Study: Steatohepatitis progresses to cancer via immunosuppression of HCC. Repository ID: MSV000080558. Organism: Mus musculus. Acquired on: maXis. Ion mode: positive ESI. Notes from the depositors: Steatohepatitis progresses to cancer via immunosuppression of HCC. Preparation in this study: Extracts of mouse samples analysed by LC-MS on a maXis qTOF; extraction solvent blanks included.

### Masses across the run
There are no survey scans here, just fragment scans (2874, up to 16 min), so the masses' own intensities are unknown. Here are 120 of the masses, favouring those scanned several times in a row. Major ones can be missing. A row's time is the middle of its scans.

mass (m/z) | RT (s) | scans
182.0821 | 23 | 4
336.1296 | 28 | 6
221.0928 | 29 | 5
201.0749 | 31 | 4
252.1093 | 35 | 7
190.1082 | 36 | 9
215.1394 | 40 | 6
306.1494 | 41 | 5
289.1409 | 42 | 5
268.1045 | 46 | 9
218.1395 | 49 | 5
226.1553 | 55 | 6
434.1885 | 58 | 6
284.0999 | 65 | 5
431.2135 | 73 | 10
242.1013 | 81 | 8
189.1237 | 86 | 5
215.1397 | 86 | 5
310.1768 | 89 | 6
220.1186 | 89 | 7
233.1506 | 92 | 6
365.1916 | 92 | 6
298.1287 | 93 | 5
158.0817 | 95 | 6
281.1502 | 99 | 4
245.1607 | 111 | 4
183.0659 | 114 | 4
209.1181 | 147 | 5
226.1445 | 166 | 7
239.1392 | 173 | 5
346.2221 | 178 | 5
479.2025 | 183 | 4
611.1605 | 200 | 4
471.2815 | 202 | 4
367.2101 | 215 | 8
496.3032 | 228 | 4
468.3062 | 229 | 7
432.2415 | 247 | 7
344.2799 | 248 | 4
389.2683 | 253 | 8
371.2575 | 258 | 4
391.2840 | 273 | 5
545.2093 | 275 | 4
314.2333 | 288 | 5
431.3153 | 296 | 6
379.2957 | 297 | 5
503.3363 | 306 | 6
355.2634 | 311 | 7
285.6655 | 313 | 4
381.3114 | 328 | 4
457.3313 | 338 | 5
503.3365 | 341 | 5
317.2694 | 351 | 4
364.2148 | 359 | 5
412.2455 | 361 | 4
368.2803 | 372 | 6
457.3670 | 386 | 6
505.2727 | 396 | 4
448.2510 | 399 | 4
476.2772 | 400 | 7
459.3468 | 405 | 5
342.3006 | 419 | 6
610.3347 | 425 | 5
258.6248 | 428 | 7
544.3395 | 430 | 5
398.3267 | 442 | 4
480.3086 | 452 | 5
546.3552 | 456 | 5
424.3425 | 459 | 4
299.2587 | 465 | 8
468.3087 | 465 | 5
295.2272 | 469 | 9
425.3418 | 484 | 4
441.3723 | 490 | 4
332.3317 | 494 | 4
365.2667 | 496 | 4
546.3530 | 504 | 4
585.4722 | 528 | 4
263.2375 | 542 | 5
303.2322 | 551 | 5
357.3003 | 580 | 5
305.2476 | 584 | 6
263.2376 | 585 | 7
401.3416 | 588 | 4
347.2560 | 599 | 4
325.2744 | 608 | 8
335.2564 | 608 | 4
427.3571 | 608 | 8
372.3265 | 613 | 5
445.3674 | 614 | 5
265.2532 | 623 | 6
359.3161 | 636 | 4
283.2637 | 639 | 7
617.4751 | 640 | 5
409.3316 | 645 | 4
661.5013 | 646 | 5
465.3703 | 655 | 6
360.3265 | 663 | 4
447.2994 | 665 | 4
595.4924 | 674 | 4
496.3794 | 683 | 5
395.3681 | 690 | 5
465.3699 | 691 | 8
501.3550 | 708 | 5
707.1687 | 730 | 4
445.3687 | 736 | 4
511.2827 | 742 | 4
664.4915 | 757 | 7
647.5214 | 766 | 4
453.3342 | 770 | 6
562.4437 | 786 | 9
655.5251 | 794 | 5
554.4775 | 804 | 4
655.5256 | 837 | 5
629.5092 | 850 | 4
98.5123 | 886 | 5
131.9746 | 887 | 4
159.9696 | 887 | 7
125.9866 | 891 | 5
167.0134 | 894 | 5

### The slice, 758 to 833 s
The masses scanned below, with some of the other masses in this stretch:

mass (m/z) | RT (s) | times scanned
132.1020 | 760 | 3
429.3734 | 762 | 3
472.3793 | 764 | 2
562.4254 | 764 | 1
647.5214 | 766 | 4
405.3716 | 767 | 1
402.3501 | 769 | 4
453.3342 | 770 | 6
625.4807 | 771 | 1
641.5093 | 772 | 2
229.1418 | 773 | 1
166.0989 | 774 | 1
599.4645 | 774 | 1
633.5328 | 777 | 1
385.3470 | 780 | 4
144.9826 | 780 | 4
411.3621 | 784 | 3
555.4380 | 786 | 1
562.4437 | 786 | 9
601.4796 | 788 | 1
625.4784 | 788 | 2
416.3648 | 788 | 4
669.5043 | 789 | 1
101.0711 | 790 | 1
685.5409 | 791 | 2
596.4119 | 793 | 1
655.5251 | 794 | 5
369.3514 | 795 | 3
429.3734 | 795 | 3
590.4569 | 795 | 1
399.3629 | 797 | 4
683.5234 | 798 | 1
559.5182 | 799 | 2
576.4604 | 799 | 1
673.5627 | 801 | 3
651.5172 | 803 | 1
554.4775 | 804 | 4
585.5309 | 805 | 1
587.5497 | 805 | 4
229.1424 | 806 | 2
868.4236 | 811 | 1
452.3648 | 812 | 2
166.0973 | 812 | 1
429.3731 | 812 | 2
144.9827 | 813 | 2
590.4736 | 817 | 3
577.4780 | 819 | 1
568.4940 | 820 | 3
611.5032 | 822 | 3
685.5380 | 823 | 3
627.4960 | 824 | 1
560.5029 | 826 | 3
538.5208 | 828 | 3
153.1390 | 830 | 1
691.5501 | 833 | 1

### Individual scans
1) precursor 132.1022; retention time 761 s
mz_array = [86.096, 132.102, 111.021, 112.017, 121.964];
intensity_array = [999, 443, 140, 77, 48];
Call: [M+H]+ of C6H13NO2; a weak lead is Leucine, CC(C)CC(N)C(=O)O or something close to it. Class: Carboxylic acids and derivatives.
Peak formulas, by exact mass: 86.096 = C5H12N+ loss of CH2O2; 132.102 = C6H14NO2+ (precursor)

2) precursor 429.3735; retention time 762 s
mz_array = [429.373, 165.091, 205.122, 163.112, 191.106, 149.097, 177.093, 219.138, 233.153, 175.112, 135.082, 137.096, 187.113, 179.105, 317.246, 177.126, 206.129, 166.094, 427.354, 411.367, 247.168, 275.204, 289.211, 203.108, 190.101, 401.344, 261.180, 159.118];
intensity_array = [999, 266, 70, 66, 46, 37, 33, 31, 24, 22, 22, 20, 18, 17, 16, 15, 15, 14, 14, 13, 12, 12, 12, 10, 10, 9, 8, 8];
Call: Composition C29H49O2+; not identified further.
Peak formulas, by exact mass: 137.096 = C9H13O+; 149.097 = C10H13O+; 163.112 = C11H15O+; 165.091 = C10H13O2+; 175.112 = C12H15O+; 187.113 = C13H15O+; 191.106 = C12H15O2+; 205.122 = C13H17O2+; 219.138 = C14H19O2+; 233.153 = C15H21O2+; 247.168 = C16H23O2+; 429.373 = C29H49O2+ (precursor)

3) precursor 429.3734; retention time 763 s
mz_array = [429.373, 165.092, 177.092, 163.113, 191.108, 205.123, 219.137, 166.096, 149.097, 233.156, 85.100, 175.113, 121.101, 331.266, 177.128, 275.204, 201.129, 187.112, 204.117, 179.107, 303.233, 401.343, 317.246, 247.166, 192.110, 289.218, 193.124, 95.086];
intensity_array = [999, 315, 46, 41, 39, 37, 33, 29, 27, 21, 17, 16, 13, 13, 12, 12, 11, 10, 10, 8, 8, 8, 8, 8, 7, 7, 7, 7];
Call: Composition C29H49O2+; not identified further.
Structure candidates, most likely first: Cc1c(C)c2c(c(C)c1O)C=CC(C)(CCCC(C)CCCC(C)CCCC(C)C)O2 as [M+H]+ 0.12; Tocopherylquinone, CC1=C(C)C(=O)C(CCC(C)(O)CCCC(C)CCCC(C)CCCC(C)C)=C(C)C1=O as [M+H-H2O]+ 0.09; Cc1c(C)c2c(c(C)c1O)CCC(C)(CCCC(C)CCCC(C)CCCC(C)(C)O)O2 as [M+H-H2O]+ 0.04; 13-hydroxy-alpha-tocopherol, Cc1c(C)c2c(c(C)c1O)CCC(C)(CCCC(C)CCCC(C)CCCC(C)CO)O2 as [M+H-H2O]+ 0.03; not listed 0.72
Peak formulas, by exact mass: 121.101 = C9H13+; 149.097 = C10H13O+; 163.113 = C11H15O+; 165.092 = C10H13O2+; 175.113 = C12H15O+; 177.092 = C11H13O2+; 191.108 = C12H15O2+; 205.123 = C13H17O2+; 429.373 = C29H49O2+ (precursor)

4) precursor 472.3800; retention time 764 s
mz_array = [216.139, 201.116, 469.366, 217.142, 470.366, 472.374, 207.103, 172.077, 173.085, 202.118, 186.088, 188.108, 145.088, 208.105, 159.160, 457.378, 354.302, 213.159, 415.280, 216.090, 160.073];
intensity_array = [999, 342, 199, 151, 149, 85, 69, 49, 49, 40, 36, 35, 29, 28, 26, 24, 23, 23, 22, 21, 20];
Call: Ion formula probably C30H50NO3+.
Peak formulas, by exact mass: 172.077 = C11H10NO+; 201.116 = C13H15NO+•; 207.103 = C12H15O3+; 216.139 = C14H18NO+; 472.374 = C30H50NO3+ (precursor)

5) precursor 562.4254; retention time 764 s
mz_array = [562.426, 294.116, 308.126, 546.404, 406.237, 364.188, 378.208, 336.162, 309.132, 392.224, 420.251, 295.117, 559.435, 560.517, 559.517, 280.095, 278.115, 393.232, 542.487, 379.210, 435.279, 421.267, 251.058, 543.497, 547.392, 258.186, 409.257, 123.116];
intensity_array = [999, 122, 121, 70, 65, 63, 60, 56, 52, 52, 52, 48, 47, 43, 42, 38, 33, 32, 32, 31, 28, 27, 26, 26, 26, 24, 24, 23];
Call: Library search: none. Candidate ion formulas, none certain: C30H61NO6P+, score 0.13. By mass alone: 123.116 C9H15+.

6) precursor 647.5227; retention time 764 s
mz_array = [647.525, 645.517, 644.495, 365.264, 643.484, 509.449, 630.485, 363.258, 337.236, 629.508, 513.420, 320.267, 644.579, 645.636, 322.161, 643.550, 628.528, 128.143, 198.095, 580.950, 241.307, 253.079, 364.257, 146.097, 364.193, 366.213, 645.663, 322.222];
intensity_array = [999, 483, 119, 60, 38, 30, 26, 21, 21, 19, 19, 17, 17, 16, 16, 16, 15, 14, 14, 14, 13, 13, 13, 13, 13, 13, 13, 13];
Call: Ion formula probably C40H71O6+. A better scan would help confirm this.

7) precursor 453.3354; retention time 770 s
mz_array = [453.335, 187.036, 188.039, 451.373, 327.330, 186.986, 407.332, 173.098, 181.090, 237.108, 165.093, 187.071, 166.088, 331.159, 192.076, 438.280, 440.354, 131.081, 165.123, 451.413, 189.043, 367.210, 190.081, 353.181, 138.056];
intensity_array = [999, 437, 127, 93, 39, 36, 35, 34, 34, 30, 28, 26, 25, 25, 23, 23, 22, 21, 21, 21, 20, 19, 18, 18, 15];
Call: Ion formula probably C30H45O3+. A better scan would help confirm this.

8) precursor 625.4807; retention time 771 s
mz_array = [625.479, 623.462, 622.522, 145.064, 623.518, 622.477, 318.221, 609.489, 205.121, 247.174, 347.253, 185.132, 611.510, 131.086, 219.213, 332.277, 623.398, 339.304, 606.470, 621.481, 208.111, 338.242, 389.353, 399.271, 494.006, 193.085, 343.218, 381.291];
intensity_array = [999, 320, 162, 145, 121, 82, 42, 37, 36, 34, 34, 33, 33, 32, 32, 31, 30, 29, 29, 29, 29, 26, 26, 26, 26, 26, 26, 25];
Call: Ion formula probably C38H66NaO5+. This ion alone may not settle the call.

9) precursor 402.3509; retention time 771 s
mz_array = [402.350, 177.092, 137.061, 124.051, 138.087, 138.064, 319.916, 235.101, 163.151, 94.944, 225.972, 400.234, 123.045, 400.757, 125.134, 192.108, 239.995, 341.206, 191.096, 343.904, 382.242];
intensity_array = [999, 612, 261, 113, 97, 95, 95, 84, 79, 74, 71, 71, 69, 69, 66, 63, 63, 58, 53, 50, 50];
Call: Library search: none. No formula scored well. By mass alone: 137.061 C8H9O2+, 125.134 C9H17+, 123.045 C7H7O2+.

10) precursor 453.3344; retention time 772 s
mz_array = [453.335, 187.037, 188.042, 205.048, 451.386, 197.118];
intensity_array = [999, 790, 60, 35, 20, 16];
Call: Ion formula probably C30H45O3+. A better scan would help confirm this.

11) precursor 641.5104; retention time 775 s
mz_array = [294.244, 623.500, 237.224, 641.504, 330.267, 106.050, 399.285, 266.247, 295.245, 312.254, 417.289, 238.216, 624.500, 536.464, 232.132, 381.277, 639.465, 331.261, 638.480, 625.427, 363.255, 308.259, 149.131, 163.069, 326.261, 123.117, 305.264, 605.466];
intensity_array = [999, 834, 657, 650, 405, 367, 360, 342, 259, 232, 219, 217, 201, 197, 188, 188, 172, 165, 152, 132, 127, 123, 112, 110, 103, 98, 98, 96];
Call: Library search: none. No formula scored well. Mass differences fit H2O to 623.500. By mass alone: 123.117 C9H15+, 106.050 C3H8NO3+.

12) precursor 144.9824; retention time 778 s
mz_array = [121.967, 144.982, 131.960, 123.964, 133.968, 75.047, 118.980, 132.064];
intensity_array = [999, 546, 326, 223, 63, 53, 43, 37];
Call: Reads as inorganic or metal-containing ion.

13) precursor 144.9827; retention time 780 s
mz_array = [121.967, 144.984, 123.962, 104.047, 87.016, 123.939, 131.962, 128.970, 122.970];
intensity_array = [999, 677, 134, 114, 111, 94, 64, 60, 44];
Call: Reads as inorganic or metal-containing ion.

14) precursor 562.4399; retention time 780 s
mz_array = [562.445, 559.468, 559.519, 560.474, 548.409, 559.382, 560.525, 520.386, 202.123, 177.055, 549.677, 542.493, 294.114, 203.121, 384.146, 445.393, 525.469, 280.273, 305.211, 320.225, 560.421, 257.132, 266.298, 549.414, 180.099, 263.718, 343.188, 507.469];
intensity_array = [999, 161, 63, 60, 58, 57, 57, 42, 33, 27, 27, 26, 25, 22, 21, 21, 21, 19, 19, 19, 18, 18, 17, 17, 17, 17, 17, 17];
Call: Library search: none. No formula scored well.

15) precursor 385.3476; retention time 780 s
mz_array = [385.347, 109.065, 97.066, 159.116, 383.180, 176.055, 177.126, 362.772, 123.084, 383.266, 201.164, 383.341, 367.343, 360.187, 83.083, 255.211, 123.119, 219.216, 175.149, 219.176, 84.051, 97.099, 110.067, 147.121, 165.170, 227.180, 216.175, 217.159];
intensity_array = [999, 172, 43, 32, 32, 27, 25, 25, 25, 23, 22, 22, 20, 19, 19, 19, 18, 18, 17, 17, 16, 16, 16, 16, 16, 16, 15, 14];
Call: Composition C27H45O+; not identified further.
Peak formulas, by exact mass: 97.066 = C6H9O+; 109.065 = C7H9O+; 159.116 = C12H15+; 175.149 = C13H19+; 201.164 = C15H21+; 217.159 = C15H21O+; 219.176 = C15H23O+; 227.180 = C17H23+; 255.211 = C19H27+; 385.347 = C27H45O+ (precursor)

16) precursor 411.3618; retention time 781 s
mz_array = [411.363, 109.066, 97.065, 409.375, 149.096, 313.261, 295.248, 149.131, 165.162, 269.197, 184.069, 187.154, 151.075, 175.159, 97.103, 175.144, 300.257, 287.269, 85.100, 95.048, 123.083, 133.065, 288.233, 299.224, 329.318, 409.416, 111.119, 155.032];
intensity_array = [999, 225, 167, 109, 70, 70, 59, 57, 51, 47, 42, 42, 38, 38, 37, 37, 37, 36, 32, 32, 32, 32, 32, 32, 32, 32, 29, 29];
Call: Ion formula probably C29H47O+.

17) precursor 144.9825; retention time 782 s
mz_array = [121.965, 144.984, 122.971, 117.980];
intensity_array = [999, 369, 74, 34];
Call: Ion formula probably C5H2N2NaS+. Some main peaks are unassigned, so the spectrum may be mixed.

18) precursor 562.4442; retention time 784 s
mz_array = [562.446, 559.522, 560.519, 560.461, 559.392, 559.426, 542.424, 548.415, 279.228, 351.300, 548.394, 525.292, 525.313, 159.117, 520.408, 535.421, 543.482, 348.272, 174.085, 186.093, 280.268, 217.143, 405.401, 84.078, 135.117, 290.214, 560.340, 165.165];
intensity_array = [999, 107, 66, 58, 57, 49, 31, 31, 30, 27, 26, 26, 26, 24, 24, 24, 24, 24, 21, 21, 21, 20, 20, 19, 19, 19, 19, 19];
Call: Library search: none. No formula scored well. By mass alone: 159.117 C12H15+, 135.117 C10H15+.

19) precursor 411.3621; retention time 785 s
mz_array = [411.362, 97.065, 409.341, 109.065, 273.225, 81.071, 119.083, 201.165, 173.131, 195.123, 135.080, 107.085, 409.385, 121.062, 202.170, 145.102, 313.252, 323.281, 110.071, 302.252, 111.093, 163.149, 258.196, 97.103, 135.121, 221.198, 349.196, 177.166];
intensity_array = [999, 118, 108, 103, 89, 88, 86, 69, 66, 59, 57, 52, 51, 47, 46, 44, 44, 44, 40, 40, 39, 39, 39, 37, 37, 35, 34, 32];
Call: Ion formula probably C29H47O+.

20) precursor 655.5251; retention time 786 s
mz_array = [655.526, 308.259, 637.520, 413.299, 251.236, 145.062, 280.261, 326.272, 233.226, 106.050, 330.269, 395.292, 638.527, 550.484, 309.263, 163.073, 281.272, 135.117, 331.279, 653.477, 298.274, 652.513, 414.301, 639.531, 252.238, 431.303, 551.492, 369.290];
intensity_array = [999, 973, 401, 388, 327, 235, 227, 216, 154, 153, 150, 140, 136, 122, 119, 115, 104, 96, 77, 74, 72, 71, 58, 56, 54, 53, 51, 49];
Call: Likely formula C37H70N2O7 ([M+H]+, ion C37H71N2O7+).
Structure candidates for C37H70N2O7 [M+H]+, most likely first: CC(C)CCCCCCCCCCCC(=O)OC(CCCCCCCCCCCC(C)C)CC(=O)NCC(=O)NC(CO)C(=O)O 0.49; NAGlySer 15:0/17:0, CCCCCCCCCCCCCCC(=O)OC(CCCCCCCC)CCCCCCCC(=O)NCC(=O)NC(CO)C(=O)O 0.05; not listed 0.46
Peak formulas, by exact mass: 106.050 = C3H8NO3+; 135.117 = C10H15+; 233.226 = C17H29+; 251.236 = C17H31O+; 298.274 = C18H36NO2+; 308.259 = C19H34NO2+; 330.269 = C21H34N2O+•; 395.292 = C22H39N2O4+; 413.299 = C22H41N2O5+; 431.303 = C23H43O7+; 550.484 = C34H64NO4+; 637.520 = C37H69N2O6+ loss of H2O; 638.527 = C37H70N2O6+•; 655.526 = C37H71N2O7+ (precursor)

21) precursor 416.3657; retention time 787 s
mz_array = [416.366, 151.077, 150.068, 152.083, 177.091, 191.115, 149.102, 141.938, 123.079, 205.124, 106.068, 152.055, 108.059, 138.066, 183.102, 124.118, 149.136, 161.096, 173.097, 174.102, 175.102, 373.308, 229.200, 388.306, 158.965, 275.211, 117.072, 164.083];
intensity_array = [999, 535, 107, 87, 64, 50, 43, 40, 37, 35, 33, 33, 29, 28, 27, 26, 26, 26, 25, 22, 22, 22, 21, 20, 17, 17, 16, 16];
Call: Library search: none. Candidate ion formulas, none certain: C24H51NO2P+, score 0.10. By mass alone: 151.077 C9H11O2+, 138.066 C6H8N3O+.

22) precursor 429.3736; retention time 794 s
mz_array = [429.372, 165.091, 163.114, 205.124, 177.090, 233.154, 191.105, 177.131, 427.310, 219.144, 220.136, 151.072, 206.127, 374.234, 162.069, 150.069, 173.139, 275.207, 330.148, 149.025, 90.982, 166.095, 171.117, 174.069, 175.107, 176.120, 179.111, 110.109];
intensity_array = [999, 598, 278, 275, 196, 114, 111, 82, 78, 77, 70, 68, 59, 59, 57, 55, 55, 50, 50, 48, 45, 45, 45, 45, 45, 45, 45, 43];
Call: Composition C29H49O2+; not identified further.

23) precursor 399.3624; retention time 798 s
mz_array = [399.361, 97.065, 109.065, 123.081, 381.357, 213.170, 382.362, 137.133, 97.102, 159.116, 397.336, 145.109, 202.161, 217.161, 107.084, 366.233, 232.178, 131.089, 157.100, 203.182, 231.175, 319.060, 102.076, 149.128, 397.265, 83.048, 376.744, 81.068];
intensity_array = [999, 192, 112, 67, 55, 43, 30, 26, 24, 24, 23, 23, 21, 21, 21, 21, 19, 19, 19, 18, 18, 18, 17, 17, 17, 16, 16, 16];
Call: Composition C28H47O+; not identified further.
Structure candidates for C28H46O [M+H]+, most likely first: CCC(C)CCCC(C)C1CCC2C3CCC4=CC(=O)CCC4(C)C3CCC12C 0.21; campest-4-en-3-one, CC(C)C(C)CCC(C)C1CCC2C3CCC4=CC(=O)CCC4(C)C3CCC12C 0.09; CC(C)CCCC(C)C1CCC2C3C(C)CC4=CC(=O)CCC4(C)C3CCC12C 0.06; CCC(CCCC(C)C)C1CCC2C3CCC4=CC(=O)CCC4(C)C3CCC12C 0.04; CCC(CCCC1CCC2C3CCC4=CC(=O)CCC4(C)C3CCC12C)C(C)C 0.04; not listed 0.56
Peak formulas, by exact mass: 83.048 = C5H7O+; 97.065 = C6H9O+; 97.102 = C7H13+; 109.065 = C7H9O+; 123.081 = C8H11O+; 137.133 = C10H17+; 159.116 = C12H15+; 217.161 = C15H21O+; 231.175 = C16H23O+; 382.362 = C28H46+•; 399.361 = C28H47O+ (precursor)

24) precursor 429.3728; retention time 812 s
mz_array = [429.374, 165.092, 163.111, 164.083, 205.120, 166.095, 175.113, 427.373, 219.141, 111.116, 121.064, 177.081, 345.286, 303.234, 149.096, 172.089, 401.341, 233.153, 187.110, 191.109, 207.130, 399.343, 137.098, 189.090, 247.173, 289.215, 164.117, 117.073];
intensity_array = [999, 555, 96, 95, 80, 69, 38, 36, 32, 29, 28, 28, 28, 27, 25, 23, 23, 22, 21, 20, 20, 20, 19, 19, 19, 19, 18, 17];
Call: Composition C29H49O2+; not identified further.
Peak formulas, by exact mass: 121.064 = C8H9O+; 149.096 = C10H13O+; 163.111 = C11H15O+; 164.083 = C10H12O2+•; 165.092 = C10H13O2+; 175.113 = C12H15O+; 303.234 = C20H31O2+; 401.341 = C27H45O2+ loss of C2H4; 429.374 = C29H49O2+ (precursor)

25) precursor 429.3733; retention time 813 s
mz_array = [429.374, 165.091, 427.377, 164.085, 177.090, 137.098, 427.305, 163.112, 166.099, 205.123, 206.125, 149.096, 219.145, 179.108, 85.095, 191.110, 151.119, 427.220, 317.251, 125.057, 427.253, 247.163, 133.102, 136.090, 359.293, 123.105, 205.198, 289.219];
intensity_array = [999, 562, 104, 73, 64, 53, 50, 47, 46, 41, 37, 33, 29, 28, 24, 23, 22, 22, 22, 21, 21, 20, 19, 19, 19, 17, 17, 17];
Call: Composition C29H49O2+; not identified further.
Peak formulas, by exact mass: 149.096 = C10H13O+; 163.112 = C11H15O+; 164.085 = C10H12O2+•; 165.091 = C10H13O2+; 177.090 = C11H13O2+; 179.108 = C11H15O2+; 205.123 = C13H17O2+; 429.374 = C29H49O2+ (precursor)

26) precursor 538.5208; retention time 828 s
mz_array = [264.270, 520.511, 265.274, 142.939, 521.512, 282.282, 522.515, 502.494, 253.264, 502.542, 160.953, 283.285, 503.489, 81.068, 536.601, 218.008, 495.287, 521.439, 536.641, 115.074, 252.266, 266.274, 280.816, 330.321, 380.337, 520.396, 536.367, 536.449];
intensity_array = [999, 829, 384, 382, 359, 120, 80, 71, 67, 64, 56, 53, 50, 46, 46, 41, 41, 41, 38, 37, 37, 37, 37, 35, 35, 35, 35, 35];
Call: Lipid: Cer 18:1;O2/16:0 (C34H67NO3, [M+H]+).
Peak formulas, by exact mass: 264.270 = C18H34N+; 520.511 = C34H66NO2+ loss of H2O

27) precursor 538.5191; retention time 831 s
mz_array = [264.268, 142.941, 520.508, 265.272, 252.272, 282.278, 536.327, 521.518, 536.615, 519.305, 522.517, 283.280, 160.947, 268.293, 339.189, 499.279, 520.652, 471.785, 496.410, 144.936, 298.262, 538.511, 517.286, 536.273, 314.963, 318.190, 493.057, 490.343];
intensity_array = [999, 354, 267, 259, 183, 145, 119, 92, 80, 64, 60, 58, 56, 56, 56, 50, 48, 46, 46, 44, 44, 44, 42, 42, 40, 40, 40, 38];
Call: Cer 18:1;O2/16:0, C34H67NO3, [M+H]+; ceramide by its class-specific fragments.
Peak formulas, by exact mass: 264.268 = C18H34N+; 520.508 = C34H66NO2+ loss of H2O

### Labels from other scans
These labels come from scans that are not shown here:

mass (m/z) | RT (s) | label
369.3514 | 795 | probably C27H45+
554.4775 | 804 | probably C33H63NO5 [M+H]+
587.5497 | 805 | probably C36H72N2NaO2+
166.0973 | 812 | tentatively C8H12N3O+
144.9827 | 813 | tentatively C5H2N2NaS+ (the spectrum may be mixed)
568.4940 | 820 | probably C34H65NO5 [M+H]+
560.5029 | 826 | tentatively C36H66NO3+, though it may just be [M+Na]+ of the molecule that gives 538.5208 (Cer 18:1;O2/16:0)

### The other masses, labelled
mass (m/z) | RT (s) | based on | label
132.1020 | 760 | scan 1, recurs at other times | tentatively Leucine or an isomer, C6H13NO2 [M+H]+ (perhaps background, or a peak's tail)
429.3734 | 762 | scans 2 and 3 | C29H49O2+
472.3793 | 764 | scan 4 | tentatively C30H50NO3+
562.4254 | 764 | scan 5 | unknown
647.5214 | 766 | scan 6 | tentatively C40H71O6+
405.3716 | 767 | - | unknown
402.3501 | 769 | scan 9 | unknown
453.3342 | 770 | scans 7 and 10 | tentatively C30H45O3+
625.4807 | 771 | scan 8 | tentatively C38H66NaO5+
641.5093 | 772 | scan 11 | unknown
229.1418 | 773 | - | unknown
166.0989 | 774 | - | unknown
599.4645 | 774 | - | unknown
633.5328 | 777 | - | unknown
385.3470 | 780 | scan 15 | C27H45O+
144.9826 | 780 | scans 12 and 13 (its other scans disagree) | probably an inorganic or metal-containing ion
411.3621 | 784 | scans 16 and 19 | tentatively C29H47O+
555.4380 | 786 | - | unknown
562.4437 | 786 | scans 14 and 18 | unknown
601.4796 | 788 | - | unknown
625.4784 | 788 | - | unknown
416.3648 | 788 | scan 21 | unknown
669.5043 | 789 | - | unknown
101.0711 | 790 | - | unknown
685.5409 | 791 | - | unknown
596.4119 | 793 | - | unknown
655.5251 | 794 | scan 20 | probably C37H70N2O7 [M+H]+
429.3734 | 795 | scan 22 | probably C29H49O2+
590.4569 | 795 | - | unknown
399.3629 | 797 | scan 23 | C28H47O+
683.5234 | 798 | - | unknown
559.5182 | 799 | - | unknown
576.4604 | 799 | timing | probably [M+Na]+ of the molecule that gives 554.4775 (C33H63NO5)
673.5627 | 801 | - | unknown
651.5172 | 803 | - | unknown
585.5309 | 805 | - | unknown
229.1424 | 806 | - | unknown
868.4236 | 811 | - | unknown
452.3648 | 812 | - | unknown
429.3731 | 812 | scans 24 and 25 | C29H49O2+
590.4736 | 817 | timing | probably [M+Na]+ of the molecule that gives 568.4940 (C34H65NO5)
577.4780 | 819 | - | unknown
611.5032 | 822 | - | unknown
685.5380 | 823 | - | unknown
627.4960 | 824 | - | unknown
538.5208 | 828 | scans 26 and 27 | Cer 18:1;O2/16:0, C34H67NO3 [M+H]+
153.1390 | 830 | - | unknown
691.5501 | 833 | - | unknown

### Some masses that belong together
- At 804 s, 2 masses probably come from one molecule, C33H63NO5: 554.4775 [M+H]+ and 576.4604 [M+Na]+.
- At 820 s, 2 masses probably come from one molecule, C34H65NO5: 568.4940 [M+H]+ and 590.4736 [M+Na]+.